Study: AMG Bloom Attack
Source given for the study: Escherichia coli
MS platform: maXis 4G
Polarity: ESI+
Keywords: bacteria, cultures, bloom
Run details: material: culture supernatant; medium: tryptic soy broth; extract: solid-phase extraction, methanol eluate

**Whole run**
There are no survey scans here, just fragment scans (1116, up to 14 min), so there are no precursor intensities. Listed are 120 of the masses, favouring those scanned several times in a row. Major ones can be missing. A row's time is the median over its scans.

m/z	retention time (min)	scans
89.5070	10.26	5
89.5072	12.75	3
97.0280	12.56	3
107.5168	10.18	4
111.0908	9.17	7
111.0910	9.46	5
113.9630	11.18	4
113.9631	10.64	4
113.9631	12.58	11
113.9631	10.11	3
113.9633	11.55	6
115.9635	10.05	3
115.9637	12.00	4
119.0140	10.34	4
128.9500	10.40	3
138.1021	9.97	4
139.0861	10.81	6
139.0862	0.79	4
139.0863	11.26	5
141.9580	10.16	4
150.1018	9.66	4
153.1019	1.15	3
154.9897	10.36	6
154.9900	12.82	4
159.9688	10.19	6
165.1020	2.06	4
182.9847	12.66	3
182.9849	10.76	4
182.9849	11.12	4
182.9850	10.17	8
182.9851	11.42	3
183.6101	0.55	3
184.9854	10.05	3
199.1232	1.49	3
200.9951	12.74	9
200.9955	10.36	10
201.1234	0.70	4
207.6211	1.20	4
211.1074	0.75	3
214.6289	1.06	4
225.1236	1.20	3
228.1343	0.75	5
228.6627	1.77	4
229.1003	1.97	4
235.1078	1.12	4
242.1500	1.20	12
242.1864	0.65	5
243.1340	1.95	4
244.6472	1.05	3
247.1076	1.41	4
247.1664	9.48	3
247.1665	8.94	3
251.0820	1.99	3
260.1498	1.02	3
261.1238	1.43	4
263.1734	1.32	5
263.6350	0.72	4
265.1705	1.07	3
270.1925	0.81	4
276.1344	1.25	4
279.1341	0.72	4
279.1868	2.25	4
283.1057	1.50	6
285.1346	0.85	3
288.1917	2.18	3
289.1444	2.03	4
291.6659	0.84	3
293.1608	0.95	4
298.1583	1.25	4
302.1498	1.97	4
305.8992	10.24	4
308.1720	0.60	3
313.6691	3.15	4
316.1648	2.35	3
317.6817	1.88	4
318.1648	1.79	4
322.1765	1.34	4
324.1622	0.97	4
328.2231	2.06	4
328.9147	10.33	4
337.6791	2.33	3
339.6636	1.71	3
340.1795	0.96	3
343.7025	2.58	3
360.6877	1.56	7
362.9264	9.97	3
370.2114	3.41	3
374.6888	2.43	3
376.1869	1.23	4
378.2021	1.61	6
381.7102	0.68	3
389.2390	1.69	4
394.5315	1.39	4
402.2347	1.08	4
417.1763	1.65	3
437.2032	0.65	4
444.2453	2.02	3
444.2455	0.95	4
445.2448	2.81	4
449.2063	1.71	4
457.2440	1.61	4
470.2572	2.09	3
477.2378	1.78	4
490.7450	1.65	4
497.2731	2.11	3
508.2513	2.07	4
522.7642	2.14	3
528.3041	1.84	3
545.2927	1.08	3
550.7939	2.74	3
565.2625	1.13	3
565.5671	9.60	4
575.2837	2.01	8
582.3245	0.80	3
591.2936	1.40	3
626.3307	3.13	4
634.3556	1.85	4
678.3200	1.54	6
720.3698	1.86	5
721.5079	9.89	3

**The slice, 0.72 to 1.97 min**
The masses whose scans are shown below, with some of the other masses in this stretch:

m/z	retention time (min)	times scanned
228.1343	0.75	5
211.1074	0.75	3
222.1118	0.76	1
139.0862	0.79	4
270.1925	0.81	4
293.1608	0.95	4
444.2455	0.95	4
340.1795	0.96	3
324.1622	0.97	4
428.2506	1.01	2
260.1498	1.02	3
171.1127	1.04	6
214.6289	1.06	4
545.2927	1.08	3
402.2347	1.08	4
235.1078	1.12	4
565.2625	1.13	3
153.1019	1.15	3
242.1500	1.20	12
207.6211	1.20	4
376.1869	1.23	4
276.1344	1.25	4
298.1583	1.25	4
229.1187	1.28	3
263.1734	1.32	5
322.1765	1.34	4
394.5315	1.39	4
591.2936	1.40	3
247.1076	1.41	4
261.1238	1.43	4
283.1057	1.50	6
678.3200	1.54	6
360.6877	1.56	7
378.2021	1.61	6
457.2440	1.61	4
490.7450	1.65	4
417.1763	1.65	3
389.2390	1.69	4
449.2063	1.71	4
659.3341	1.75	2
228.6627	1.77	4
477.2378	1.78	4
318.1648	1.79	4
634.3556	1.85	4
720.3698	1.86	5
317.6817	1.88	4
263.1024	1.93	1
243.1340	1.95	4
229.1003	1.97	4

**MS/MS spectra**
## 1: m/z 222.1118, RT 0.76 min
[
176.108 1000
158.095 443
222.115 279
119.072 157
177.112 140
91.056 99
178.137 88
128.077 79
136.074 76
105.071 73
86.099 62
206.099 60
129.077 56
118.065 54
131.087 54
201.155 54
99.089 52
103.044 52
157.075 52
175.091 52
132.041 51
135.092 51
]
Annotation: Ion C12H16NO3+, likely [M+H]+ of C12H15NO3; structure open.
Peak formulas, by exact mass: 91.056 C7H7+; 105.071 C8H9+; 118.065 C8H8N+; 131.087 C10H11+ (C2H5NO3 lost); 158.095 C11H12N+ (CH2O2 + H2O lost); 176.108 C11H14NO+ (CH2O2 lost)

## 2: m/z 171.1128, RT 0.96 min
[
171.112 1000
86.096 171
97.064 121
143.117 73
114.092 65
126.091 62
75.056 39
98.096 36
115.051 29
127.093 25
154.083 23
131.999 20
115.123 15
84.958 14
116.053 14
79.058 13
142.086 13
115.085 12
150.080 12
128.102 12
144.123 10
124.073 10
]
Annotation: Composition C8H15N2O2+; not identified further. Likely class: Carboxylic acids and derivatives.
Peak formulas, by exact mass: 75.056 C2H7N2O+ (C6H8O lost); 86.096 C5H12N+ (C3H3NO2 lost); 97.064 C6H9O+ (C2H6N2O lost); 98.096 C6H12N+ (C2H3NO2 lost); 114.092 C6H12NO+ (C2H3NO lost); 115.051 C4H7N2O2+ (C4H8 lost); 115.085 C5H11N2O+ (C3H4O lost); 115.123 C6H15N2+ (C2O2 lost); 126.091 C7H12NO+ (CH3NO lost); 142.086 C7H12NO2+ (CH3N lost); 143.117 C7H15N2O+ (CO lost); 171.112 C8H15N2O2+ (precursor)

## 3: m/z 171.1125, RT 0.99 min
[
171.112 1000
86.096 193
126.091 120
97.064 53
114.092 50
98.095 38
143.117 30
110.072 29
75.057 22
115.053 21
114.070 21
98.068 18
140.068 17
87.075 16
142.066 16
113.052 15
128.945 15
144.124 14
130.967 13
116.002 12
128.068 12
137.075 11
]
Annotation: Ion C8H15N2O2+, likely [M+H]+ of C8H14N2O2; structure open.
Peak formulas, by exact mass: 86.096 C5H12N+ (C3H3NO2 lost); 97.064 C6H9O+ (C2H6N2O lost); 98.095 C6H12N+ (C2H3NO2 lost); 114.092 C6H12NO+ (C2H3NO lost); 126.091 C7H12NO+ (CH3NO lost); 143.117 C7H15N2O+ (CO lost); 171.112 C8H15N2O2+ (precursor)
Possible structures for C8H14N2O2 [M+H]+ (probability): CCC(C)C1NC(=O)CNC1=O: 0.12; 3-(2-methylpropyl)piperazine-2,5-dione, CC(C)CC1NC(=O)CNC1=O: 0.11; 3,3-diethylpiperazine-2,5-dione, CCC1(CC)NC(=O)CNC1=O: 0.11; 5,5-diethyl-1,3-diazinane-4,6-dione, CCC1(CC)C(=O)NCNC1=O: 0.05; other: 0.61

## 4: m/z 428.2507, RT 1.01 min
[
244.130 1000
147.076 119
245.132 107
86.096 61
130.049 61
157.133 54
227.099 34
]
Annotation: Ion C19H34N5O6+, likely [M+H]+ of C19H33N5O6; structure open. Likely class: Polypeptides.
Peak formulas, by exact mass: 86.096 C5H12N+; 130.049 C5H8NO3+; 147.076 C5H11N2O3+; 157.133 C8H17N2O+; 244.130 C10H18N3O4+
Possible structures for C19H33N5O6 [M+H]+ (probability): CCC(C)C(NC(=O)C(C)N)C(=O)N1CCCC1C(=O)NC(CCC(N)=O)C(=O)O (in silico): 0.14; CC(C)CC(NC(=O)C(C)N)C(=O)N1CCCC1C(=O)NC(CCC(N)=O)C(=O)O (in silico): 0.09; other: 0.77

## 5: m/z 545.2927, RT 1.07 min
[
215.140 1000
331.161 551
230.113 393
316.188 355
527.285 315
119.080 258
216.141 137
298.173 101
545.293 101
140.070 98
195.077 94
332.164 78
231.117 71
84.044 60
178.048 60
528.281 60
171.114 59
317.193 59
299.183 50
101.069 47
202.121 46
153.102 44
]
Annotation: Ion C23H41N6O9+, likely [M+H]+ of C23H40N6O9; structure open.
Peak formulas, by exact mass: 84.044 C4H6NO+; 119.080 C4H11N2O2+; 140.070 C7H10NO2+; 153.102 C8H13N2O+; 195.077 C9H11N2O3+; 215.140 C10H19N2O3+; 230.113 C9H16N3O4+; 331.161 C13H23N4O6+; 527.285 C23H39N6O8+ (H2O lost); 545.293 C23H41N6O9+ (precursor)
Possible structures for C23H40N6O9 [M+H]+ (probability): CC(C)C(NC(=O)C1CCCN1C(=O)C(NC(=O)C(CCC(N)=O)NC(=O)C(N)C(C)O)C(C)O)C(=O)O (in silico): 0.22; other: 0.78

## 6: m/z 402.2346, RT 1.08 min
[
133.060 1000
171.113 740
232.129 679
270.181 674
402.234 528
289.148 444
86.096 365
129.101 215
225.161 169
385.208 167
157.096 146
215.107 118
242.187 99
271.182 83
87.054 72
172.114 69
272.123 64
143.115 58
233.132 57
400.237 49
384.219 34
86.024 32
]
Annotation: Ion C17H32N5O6+, likely [M+H]+ of C17H31N5O6; structure open.
Peak formulas, by exact mass: 86.096 C5H12N+; 87.054 C3H7N2O+; 129.101 C6H13N2O+; 133.060 C4H9N2O3+; 157.096 C7H13N2O2+; 171.113 C8H15N2O2+; 215.107 C14H15O2+; 225.161 C12H21N2O2+; 232.129 C9H18N3O4+; 242.187 C12H24N3O2+; 270.181 C13H24N3O3+; 272.123 C11H18N3O5+; 289.148 C11H21N4O5+; 385.208 C17H29N4O6+ (NH3 lost); 402.234 C17H32N5O6+ (precursor)
Possible structures for C17H31N5O6 [M+H]+ (probability): CCC(C)C(N)C(=O)NCC(=O)NC(C(=O)NC(CC(N)=O)C(=O)O)C(C)C (in silico): 0.07; CC(C)CC(N)C(=O)NCC(=O)NC(C(=O)NC(CC(N)=O)C(=O)O)C(C)C (in silico): 0.05; other: 0.88

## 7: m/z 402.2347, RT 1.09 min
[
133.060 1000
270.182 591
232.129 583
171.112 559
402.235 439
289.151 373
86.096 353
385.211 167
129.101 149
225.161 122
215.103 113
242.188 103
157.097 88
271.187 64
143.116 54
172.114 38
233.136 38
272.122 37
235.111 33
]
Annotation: Ion C17H32N5O6+, likely [M+H]+ of C17H31N5O6; structure open.
Peak formulas, by exact mass: 86.096 C5H12N+; 129.101 C6H13N2O+; 133.060 C4H9N2O3+; 157.097 C7H13N2O2+; 171.112 C8H15N2O2+; 215.103 C9H15N2O4+; 225.161 C12H21N2O2+; 232.129 C9H18N3O4+; 270.182 C13H24N3O3+; 385.211 C17H29N4O6+ (NH3 lost); 402.235 C17H32N5O6+ (precursor)
Possible structures for C17H31N5O6 [M+H]+ (probability): CCC(C)C(N)C(=O)NCC(=O)NC(C(=O)NC(CC(N)=O)C(=O)O)C(C)C (in silico): 0.07; CC(C)CC(N)C(=O)NCC(=O)NC(C(=O)NC(CC(N)=O)C(=O)O)C(C)C (in silico): 0.05; other: 0.88

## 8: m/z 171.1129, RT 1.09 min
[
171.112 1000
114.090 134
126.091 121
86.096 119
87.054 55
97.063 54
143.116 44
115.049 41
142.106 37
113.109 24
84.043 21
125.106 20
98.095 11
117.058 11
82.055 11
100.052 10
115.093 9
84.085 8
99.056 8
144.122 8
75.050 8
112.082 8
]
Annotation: Ion C8H15N2O2+, likely [M+H]+ of C8H14N2O2; structure open.
Peak formulas, by exact mass: 84.043 C4H6NO+ (C4H9NO lost); 86.096 C5H12N+ (C3H3NO2 lost); 87.054 C3H7N2O+ (C5H8O lost); 97.063 C6H9O+ (C2H6N2O lost); 98.095 C6H12N+ (C2H3NO2 lost); 99.056 C4H7N2O+ (C4H8O lost); 113.109 C6H13N2+ (C2H2O2 lost); 114.090 C6H12NO+ (C2H3NO lost); 115.049 C4H7N2O2+ (C4H8 lost); 125.106 C7H13N2+ (CH2O2 lost); 126.091 C7H12NO+ (CH3NO lost); 171.112 C8H15N2O2+ (precursor)
Possible structures for C8H14N2O2 [M+H]+ (probability): 3-(2-methylpropyl)piperazine-2,5-dione, CC(C)CC1NC(=O)CNC1=O: 0.35; CCC(C)C1NC(=O)CNC1=O: 0.15; other: 0.50

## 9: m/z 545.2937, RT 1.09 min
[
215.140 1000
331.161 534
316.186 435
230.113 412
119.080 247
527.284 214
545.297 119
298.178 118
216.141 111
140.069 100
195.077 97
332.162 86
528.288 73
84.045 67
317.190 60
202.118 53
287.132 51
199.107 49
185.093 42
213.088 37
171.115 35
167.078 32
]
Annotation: Ion C23H41N6O9+, likely [M+H]+ of C23H40N6O9; structure open. Likely class: Carboxylic acids and derivatives.
Peak formulas, by exact mass: 84.045 C4H6NO+; 119.080 C4H11N2O2+; 185.093 C8H13N2O3+; 195.077 C9H11N2O3+; 199.107 C9H15N2O3+; 202.118 C8H16N3O3+; 215.140 C10H19N2O3+; 230.113 C9H16N3O4+; 316.186 C14H26N3O5+; 331.161 C13H23N4O6+; 527.284 C23H39N6O8+ (H2O lost); 545.297 C23H41N6O9+ (precursor)
Possible structures for C23H40N6O9 [M+H]+ (probability): CC(C)C(NC(=O)C1CCCN1C(=O)C(NC(=O)C(CCC(N)=O)NC(=O)C(N)C(C)O)C(C)O)C(=O)O (in silico): 0.22; other: 0.78

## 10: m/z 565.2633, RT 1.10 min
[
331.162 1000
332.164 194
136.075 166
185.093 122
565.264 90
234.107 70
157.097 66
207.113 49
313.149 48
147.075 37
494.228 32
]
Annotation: Ion C25H37N6O9+, likely [M+H]+ of C25H36N6O9; structure open.
Peak formulas, by exact mass: 136.075 C8H10NO+; 157.097 C7H13N2O2+; 185.093 C8H13N2O3+; 207.113 C11H15N2O2+; 234.107 C8H16N3O5+; 565.264 C25H37N6O9+ (precursor)
Possible structures for C25H36N6O9 [M+H]+ (probability): CC(N)C(=O)NC(Cc1ccc(O)cc1)C(=O)N1CCCC1C(=O)NC(CO)C(=O)NCC(=O)NC(C)C(=O)O (in silico): 0.10; CC(NC(=O)CNC(=O)C(CO)NC(=O)C1CCCN1C(=O)C(C)NC(=O)C(N)Cc1ccc(O)cc1)C(=O)O (in silico): 0.03; other: 0.87

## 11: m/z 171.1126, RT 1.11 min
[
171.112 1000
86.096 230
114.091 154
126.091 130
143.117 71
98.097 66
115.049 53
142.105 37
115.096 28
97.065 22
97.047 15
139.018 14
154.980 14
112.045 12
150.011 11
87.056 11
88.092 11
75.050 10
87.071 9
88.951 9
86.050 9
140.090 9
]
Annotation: Ion C8H15N2O2+, likely [M+H]+ of C8H14N2O2; structure open.
Peak formulas, by exact mass: 86.096 C5H12N+ (C3H3NO2 lost); 87.056 C3H7N2O+ (C5H8O lost); 97.065 C6H9O+ (C2H6N2O lost); 98.097 C6H12N+ (C2H3NO2 lost); 114.091 C6H12NO+ (C2H3NO lost); 115.049 C4H7N2O2+ (C4H8 lost); 126.091 C7H12NO+ (CH3NO lost); 143.117 C7H15N2O+ (CO lost); 171.112 C8H15N2O2+ (precursor)
Possible structures for C8H14N2O2 [M+H]+ (probability): 3-(2-methylpropyl)piperazine-2,5-dione, CC(C)CC1NC(=O)CNC1=O: 0.35; CCC(C)C1NC(=O)CNC1=O: 0.15; other: 0.50

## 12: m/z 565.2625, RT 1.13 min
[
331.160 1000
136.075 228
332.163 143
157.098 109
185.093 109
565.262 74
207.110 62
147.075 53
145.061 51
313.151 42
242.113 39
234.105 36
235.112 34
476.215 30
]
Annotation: Ion C25H37N6O9+, likely [M+H]+ of C25H36N6O9; structure open.
Peak formulas, by exact mass: 136.075 C8H10NO+; 145.061 C5H9N2O3+; 157.098 C7H13N2O2+; 185.093 C8H13N2O3+; 565.262 C25H37N6O9+ (precursor)
Possible structures for C25H36N6O9 [M+H]+ (probability): CC(N)C(=O)NC(Cc1ccc(O)cc1)C(=O)N1CCCC1C(=O)NC(CO)C(=O)NCC(=O)NC(C)C(=O)O (in silico): 0.10; CC(NC(=O)CNC(=O)C(CO)NC(=O)C1CCCN1C(=O)C(C)NC(=O)C(N)Cc1ccc(O)cc1)C(=O)O (in silico): 0.03; other: 0.87

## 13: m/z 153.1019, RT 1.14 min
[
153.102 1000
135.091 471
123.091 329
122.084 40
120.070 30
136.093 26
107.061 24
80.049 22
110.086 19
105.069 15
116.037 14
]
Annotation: Ion C8H13N2O+, likely [M+H]+ of C8H12N2O; structure open.
Peak formulas, by exact mass: 80.049 C5H6N+ (C3H7NO lost); 107.061 C6H7N2+ (C2H6O lost); 123.091 C7H11N2+ (CH2O lost); 135.091 C8H11N2+ (H2O lost); 153.102 C8H13N2O+ (precursor)

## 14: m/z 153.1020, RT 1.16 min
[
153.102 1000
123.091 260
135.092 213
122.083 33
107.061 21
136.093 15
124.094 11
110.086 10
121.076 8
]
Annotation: Ion C8H13N2O+, likely [M+H]+ of C8H12N2O; structure open.
Peak formulas, by exact mass: 107.061 C6H7N2+ (C2H6O lost); 123.091 C7H11N2+ (CH2O lost); 135.092 C8H11N2+ (H2O lost); 153.102 C8H13N2O+ (precursor)

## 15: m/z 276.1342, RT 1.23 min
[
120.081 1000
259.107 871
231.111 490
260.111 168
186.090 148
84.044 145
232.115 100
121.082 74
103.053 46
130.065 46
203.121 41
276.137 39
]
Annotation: Composition C14H18N3O3+; not identified further. Likely class: Carboxylic acids and derivatives.
Peak formulas, by exact mass: 84.044 C4H6NO+; 103.053 C8H7+; 120.081 C8H10N+; 130.065 C9H8N+; 186.090 C12H12NO+ (C2H6N2O2 lost); 231.111 C13H15N2O2+ (CH3NO lost); 259.107 C14H15N2O3+ (NH3 lost); 276.137 C14H18N3O3+ (precursor)

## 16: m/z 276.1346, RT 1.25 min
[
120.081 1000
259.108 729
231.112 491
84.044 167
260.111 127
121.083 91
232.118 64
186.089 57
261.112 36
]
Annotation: Composition C14H18N3O3+; not identified further.
Peak formulas, by exact mass: 84.044 C4H6NO+; 120.081 C8H10N+; 186.089 C12H12NO+ (C2H6N2O2 lost); 231.112 C13H15N2O2+ (CH3NO lost); 259.108 C14H15N2O3+ (NH3 lost)

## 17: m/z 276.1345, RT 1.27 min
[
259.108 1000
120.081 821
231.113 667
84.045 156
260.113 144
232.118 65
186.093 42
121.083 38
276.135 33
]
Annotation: Composition C14H18N3O3+; not identified further. Likely class: Carboxylic acids and derivatives.
Peak formulas, by exact mass: 84.045 C4H6NO+; 120.081 C8H10N+; 186.093 C12H12NO+ (C2H6N2O2 lost); 231.113 C13H15N2O2+ (CH3NO lost); 259.108 C14H15N2O3+ (NH3 lost); 276.135 C14H18N3O3+ (precursor)

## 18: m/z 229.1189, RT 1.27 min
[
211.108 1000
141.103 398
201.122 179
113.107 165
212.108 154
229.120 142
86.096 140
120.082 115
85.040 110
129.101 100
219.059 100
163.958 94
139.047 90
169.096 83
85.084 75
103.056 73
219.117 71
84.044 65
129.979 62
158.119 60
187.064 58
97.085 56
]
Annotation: Ion formula probably C10H17N2O4+.
Peak formulas, by exact mass: 84.044 C4H6NO+; 85.040 C3H5N2O+; 86.096 C5H12N+; 113.107 C6H13N2+; 120.082 C8H10N+; 129.101 C6H13N2O+; 141.103 C7H13N2O+ (C3H4O3 lost); 158.119 C8H16NO2+ (C2HNO2 lost); 169.096 C8H13N2O2+ (C2H4O2 lost); 201.122 C9H17N2O3+ (CO lost); 211.108 C10H15N2O3+ (H2O lost); 229.120 C10H17N2O4+ (precursor)

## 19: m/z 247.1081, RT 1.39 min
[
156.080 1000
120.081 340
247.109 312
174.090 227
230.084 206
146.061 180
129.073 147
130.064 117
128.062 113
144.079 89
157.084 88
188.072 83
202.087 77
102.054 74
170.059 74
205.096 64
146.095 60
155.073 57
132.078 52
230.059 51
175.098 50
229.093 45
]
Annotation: Composition C13H15N2O3+; not identified further.
Peak formulas, by exact mass: 102.054 C4H8NO2+; 120.081 C8H10N+; 130.064 C9H8N+; 144.079 C10H10N+; 146.061 C9H8NO+; 146.095 C10H12N+; 156.080 C11H10N+ (C2H5NO3 lost); 170.059 C11H8NO+ (C2H7NO2 lost); 174.090 C11H12NO+ (C2H3NO2 lost); 202.087 C12H12NO2+ (CH3NO lost); 205.096 C11H13N2O2+ (C2H2O lost); 247.109 C13H15N2O3+ (precursor)

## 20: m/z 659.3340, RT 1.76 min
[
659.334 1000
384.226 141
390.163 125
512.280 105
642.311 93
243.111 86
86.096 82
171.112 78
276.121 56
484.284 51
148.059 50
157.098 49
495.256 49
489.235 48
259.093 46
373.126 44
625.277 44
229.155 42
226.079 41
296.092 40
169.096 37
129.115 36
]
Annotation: Ion formula probably C27H47N8O11+. This spectrum alone may not be enough to confirm it.
Peak formulas, by exact mass: 86.096 C5H12N+; 148.059 C5H10NO4+; 157.098 C7H13N2O2+; 169.096 C8H13N2O2+; 171.112 C8H15N2O2+; 229.155 C11H21N2O3+; 373.126 C15H21N2O9+; 642.311 C27H44N7O11+ (NH3 lost); 659.334 C27H47N8O11+ (precursor)

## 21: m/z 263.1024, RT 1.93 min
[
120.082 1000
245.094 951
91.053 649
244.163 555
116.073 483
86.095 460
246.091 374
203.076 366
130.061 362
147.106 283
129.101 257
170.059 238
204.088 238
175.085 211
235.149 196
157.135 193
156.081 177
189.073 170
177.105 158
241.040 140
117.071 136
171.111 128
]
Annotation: Ion formula probably C13H15N2O4+.

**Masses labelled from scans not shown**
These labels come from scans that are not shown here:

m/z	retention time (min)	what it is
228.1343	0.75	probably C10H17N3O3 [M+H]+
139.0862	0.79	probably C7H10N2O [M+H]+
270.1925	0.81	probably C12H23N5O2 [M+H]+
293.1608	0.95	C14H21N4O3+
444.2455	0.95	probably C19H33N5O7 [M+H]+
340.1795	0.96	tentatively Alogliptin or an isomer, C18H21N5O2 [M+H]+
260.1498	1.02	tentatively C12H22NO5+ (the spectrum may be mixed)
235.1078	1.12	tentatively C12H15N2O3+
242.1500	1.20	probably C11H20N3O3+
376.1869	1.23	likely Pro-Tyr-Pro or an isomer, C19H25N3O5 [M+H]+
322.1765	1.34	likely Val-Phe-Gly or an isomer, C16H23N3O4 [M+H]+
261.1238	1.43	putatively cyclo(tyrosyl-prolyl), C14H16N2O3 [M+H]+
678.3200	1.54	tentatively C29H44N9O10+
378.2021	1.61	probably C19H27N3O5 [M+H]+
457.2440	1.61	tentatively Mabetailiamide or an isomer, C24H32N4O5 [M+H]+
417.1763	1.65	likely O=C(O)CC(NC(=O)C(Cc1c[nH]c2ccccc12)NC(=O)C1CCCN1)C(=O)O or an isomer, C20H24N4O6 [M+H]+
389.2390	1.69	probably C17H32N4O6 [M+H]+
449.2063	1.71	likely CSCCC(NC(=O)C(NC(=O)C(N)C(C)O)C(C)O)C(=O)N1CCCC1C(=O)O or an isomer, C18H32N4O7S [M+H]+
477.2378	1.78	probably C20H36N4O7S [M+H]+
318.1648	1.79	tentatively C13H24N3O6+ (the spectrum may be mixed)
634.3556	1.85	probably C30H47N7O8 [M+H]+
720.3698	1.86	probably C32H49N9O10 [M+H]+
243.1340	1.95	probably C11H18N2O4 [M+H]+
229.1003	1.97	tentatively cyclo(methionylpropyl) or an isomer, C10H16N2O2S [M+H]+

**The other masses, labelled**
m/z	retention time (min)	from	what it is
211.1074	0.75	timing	probably [M+H-NH3]+ of the molecule that gives 228.1343 (C10H17N3O3)
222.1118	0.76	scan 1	probably C12H15NO3 [M+H]+
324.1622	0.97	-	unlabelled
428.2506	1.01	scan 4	probably C19H33N5O6 [M+H]+
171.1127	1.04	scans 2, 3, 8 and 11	probably C8H14N2O2 [M+H]+
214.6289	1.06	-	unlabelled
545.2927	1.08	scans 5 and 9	probably C23H40N6O9 [M+H]+
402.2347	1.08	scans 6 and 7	probably C17H31N5O6 [M+H]+
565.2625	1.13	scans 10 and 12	probably C25H36N6O9 [M+H]+
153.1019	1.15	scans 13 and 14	probably C8H12N2O [M+H]+
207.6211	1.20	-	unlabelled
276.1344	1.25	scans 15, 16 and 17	C14H18N3O3+
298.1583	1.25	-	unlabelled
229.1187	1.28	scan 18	tentatively C10H17N2O4+
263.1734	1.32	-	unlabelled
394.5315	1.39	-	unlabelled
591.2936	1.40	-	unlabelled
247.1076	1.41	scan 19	C13H15N2O3+
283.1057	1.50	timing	probably [M+Na]+ of the molecule that gives 261.1238 (putatively cyclo(tyrosyl-prolyl))
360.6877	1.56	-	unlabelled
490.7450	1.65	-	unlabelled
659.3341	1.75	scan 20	tentatively C27H47N8O11+
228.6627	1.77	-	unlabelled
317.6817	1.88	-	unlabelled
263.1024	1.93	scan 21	tentatively C13H15N2O4+

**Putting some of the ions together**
- At 0.75 min, 2 masses probably come from one molecule, C10H17N3O3: 228.1343 [M+H]+ and 211.1074 [M+H-NH3]+.
- At 1.43 min, 2 masses probably come from one molecule, putatively cyclo(tyrosyl-prolyl) (C14H16N2O3): 261.1238 [M+H]+ and 283.1057 [M+Na]+.